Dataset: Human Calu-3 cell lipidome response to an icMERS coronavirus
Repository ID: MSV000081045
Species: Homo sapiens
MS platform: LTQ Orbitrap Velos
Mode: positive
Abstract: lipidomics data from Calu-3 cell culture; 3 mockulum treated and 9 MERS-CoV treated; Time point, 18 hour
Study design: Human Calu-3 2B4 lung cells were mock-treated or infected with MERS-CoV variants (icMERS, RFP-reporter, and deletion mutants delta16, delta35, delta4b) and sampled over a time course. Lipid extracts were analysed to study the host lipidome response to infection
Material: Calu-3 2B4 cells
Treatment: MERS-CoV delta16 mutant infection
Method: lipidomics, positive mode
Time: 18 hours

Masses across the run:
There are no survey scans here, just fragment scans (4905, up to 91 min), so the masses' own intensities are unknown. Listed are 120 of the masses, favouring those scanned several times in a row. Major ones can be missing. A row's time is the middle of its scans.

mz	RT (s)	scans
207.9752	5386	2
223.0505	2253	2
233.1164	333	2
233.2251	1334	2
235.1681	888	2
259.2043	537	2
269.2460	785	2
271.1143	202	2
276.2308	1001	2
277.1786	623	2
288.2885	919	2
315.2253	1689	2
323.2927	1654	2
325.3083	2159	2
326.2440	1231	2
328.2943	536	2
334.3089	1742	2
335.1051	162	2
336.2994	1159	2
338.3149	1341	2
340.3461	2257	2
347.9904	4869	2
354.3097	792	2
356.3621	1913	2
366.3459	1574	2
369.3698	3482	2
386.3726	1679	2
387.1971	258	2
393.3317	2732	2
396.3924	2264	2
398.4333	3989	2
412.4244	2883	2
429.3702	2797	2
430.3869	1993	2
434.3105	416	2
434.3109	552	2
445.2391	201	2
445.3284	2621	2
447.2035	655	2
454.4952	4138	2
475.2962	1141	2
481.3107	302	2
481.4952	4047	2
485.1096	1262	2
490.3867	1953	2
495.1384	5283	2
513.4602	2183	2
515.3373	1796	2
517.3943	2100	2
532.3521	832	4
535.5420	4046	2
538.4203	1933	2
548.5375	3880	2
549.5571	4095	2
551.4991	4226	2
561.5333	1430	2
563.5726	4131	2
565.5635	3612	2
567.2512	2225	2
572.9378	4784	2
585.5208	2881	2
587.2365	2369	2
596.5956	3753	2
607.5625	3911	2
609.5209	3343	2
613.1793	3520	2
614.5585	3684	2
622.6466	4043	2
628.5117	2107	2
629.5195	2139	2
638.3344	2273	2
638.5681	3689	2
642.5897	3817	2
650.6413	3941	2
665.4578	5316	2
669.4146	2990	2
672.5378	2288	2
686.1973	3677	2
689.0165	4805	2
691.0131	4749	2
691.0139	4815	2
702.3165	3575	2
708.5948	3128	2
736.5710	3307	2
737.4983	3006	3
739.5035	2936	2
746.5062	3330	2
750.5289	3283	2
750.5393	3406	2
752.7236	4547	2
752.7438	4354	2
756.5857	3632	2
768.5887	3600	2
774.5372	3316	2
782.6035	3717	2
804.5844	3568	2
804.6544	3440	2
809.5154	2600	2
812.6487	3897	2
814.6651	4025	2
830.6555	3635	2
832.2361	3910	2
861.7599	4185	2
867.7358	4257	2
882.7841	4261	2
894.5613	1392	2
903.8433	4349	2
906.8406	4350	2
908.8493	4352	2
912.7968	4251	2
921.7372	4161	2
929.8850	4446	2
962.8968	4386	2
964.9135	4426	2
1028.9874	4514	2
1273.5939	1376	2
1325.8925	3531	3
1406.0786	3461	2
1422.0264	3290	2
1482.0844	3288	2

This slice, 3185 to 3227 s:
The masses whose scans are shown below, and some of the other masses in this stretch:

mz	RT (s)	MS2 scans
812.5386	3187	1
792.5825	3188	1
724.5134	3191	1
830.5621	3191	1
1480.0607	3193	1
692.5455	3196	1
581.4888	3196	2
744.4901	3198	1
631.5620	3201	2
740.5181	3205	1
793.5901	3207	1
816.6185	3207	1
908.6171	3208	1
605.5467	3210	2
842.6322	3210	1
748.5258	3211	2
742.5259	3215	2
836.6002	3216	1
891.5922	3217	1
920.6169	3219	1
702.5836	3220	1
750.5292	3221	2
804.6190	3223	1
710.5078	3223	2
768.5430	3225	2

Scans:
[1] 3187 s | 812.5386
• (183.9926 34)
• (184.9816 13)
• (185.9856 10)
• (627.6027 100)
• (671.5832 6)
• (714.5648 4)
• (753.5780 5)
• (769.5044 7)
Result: The ion is C44H79NO10P+. This scan alone may not settle the call.

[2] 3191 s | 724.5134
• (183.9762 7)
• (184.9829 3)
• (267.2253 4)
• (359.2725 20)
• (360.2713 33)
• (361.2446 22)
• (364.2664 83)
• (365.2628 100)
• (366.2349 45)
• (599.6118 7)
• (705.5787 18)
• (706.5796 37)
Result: Best ion formula, uncertain: C41H73NO7P+. The selected precursor is its M+2 isotope peak.

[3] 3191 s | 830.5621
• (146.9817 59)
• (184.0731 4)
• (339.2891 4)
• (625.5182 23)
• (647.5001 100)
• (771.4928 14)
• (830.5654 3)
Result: Ion C46H82NNaO8P+, likely [M+Na]+ of C46H82NO8P; structure open. Confidence 0.78. Likely class: Glycerophospholipids.
Assigned peaks:
  m/z 146.9817 C2H5NaO4P+
  m/z 339.2891 C21H39O3+
  m/z 771.4928 C43H73NaO8P+ (C3H9N lost)
  m/z 830.5654 C46H82NNaO8P+ precursor

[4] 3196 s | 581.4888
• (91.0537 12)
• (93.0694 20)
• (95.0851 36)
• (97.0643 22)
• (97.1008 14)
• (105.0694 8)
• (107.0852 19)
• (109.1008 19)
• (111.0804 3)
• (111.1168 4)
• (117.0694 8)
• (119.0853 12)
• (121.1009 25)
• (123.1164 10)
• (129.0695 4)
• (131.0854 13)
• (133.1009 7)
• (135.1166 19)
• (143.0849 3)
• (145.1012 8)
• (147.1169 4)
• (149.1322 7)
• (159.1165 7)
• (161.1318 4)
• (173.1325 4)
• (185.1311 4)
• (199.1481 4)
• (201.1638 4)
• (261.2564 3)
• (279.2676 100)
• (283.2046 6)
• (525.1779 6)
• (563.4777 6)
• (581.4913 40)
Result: Best ion formula, uncertain: C39H65O3+.
Assigned peaks:
  m/z 91.0537 C7H7+
  m/z 93.0694 C7H9+
  m/z 95.0851 C7H11+
  m/z 97.0643 C6H9O+
  m/z 97.1008 C7H13+
  m/z 105.0694 C8H9+
  m/z 107.0852 C8H11+
  m/z 109.1008 C8H13+
  m/z 111.1168 C8H15+
  m/z 117.0694 C9H9+
  m/z 119.0853 C9H11+
  m/z 121.1009 C9H13+
  m/z 123.1164 C9H15+
  m/z 131.0854 C10H11+
  m/z 133.1009 C10H13+
  m/z 135.1166 C10H15+
  m/z 145.1012 C11H13+
  m/z 147.1169 C11H15+
  m/z 149.1322 C11H17+
  m/z 159.1165 C12H15+
  m/z 173.1325 C13H17+
  m/z 199.1481 C15H19+
  m/z 279.2676 C19H35O+
  m/z 283.2046 C20H27O+
  m/z 581.4913 C39H65O3+ precursor

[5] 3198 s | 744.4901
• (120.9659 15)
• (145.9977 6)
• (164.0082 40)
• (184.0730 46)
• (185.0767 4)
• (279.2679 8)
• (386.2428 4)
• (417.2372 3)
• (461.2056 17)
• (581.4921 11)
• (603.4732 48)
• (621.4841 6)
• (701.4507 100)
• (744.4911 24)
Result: The ion is C41H72NNaO7P+. Confidence 0.96. Likely class: Glycerophospholipids.
Assigned peaks:
  m/z 145.9977 C2H6NNaO3P+
  m/z 164.0082 C2H8NNaO4P+
  m/z 279.2679 C19H35O+
  m/z 386.2428 C18H38NNaO4P+
  m/z 461.2056 C23H35NaO6P+
  m/z 603.4732 C39H64NaO3+
  m/z 701.4507 C39H67NaO7P+ (C2H5N lost)
  m/z 744.4911 C41H72NNaO7P+ precursor

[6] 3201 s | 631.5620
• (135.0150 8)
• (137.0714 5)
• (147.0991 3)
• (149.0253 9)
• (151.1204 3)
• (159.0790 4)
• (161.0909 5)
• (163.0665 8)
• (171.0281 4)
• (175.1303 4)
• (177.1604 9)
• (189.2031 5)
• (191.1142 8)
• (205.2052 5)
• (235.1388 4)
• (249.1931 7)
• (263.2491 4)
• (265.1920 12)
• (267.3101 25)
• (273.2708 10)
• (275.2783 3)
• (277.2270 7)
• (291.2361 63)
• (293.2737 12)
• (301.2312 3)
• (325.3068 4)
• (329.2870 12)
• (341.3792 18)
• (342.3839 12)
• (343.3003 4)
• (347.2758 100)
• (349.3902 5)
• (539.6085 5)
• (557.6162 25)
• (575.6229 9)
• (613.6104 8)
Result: The ion is C41H75O4+. This scan alone may not settle the call.

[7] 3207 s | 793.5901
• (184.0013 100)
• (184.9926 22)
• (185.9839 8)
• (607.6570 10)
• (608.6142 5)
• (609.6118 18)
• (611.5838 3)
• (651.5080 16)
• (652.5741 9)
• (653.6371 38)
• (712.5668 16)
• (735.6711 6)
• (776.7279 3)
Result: Best ion formula, uncertain: C46H83NO7P+. The selected precursor is its M+1 isotope peak.

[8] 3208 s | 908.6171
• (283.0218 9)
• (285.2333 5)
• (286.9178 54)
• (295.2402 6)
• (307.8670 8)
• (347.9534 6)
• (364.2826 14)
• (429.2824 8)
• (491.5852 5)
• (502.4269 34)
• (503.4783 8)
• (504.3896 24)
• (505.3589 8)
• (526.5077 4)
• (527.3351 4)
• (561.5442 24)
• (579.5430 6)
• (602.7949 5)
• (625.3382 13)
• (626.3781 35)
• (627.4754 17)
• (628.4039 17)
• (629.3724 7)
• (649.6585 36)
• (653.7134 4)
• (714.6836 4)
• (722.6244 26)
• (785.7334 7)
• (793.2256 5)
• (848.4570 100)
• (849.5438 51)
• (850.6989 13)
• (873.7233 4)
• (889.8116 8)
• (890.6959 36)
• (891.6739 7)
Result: Best ion formula, uncertain: C47H91NO13P+. This scan alone may not settle the call.

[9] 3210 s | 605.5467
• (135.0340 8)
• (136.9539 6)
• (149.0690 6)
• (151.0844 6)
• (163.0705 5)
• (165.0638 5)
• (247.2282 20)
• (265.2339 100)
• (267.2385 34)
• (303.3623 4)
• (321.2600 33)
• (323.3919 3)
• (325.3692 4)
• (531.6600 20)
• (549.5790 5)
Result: The ion is C39H73O4+. This scan alone may not settle the call.

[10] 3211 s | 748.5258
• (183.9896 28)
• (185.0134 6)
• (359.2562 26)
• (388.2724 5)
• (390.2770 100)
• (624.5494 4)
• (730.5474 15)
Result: Best ion formula, uncertain: C43H75NO7P+. This scan alone may not settle the call. Confidence 0.71.
Assigned peaks:
  m/z 359.2562 C23H35O3+

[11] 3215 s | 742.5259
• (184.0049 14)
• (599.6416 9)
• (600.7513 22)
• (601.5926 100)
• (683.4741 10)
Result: Best ion formula, uncertain: C41H75NO8P+. The selected precursor is its M+2 isotope peak.

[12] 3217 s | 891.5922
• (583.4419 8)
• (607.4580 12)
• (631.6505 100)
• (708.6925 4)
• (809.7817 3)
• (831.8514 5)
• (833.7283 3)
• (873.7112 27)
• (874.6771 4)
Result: Best ion formula, uncertain: C47H88O13P+. This ion alone may not settle the call. Much of the strong signal is not assigned to this ion.

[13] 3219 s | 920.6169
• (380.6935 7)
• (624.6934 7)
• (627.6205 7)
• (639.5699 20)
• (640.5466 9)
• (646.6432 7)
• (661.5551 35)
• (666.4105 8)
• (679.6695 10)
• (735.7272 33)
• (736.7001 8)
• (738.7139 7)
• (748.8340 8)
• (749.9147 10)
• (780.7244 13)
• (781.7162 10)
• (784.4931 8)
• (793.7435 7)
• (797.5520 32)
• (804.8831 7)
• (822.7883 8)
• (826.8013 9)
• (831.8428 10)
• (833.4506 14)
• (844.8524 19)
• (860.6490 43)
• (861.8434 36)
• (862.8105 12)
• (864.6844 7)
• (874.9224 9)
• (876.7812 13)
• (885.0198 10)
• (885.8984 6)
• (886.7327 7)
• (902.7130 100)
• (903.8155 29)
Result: Best ion formula, uncertain: C48H91NO13P+. Much of the strong signal is not assigned to this ion.

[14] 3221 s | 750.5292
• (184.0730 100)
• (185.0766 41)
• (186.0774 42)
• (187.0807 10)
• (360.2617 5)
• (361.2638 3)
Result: Best ion formula, uncertain: C43H75NO7P+. Confidence 0.90. Likely class: Glycerophospholipids. The selected precursor is its M+2 isotope peak.

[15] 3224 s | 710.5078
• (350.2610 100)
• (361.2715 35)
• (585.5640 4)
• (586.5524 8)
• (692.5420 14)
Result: The ion is C40H73NO7P+. Confidence 0.97. Likely class: Glycerophospholipids. This scan alone may not settle the call.
Assigned peaks:
  m/z 361.2715 C23H37O3+
  m/z 586.5524 C39H72NO2+

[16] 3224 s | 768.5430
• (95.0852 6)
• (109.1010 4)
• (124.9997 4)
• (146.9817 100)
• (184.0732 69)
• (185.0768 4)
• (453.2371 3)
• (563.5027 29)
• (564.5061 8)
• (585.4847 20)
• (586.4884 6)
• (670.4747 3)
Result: Ion C41H80NNaO8P+, likely [M+Na]+ of C41H80NO8P; structure open. Confidence 0.72. Likely class: Glycerophospholipids.
Assigned peaks:
  m/z 95.0852 C7H11+
  m/z 109.1010 C8H13+
  m/z 146.9817 C2H5NaO4P+

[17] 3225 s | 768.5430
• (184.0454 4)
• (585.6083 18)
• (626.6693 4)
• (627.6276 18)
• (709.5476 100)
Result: Best ion formula, uncertain: C41H80NNaO8P+. This scan alone may not settle the call.

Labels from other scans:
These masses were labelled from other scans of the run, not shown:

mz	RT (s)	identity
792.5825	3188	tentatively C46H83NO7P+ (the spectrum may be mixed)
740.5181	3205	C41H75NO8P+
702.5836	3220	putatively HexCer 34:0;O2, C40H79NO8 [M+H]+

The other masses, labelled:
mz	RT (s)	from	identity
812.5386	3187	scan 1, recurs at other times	probably C44H79NO10P+ (perhaps background, or a peak's tail)
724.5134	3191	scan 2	perhaps an isotope peak of C41H73NO7P+
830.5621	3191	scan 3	probably C46H82NO8P [M+Na]+
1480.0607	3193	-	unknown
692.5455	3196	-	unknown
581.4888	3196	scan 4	tentatively C39H65O3+
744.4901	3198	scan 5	C41H72NNaO7P+
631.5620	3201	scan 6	probably C41H75O4+
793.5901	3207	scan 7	perhaps an isotope peak of C46H83NO7P+
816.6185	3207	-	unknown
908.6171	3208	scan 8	tentatively C47H91NO13P+
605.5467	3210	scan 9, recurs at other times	probably C39H73O4+ (perhaps background, or a peak's tail)
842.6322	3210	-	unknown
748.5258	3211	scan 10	tentatively C43H75NO7P+
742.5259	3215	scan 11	perhaps an isotope peak of C41H75NO8P+
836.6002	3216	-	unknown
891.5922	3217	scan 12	tentatively C47H88O13P+ (the spectrum may be mixed)
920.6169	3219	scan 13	tentatively C48H91NO13P+ (the spectrum may be mixed)
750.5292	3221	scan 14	perhaps an isotope peak of C43H75NO7P+
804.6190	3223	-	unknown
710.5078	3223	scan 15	probably C40H73NO7P+
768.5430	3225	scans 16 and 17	probably C41H80NO8P [M+Na]+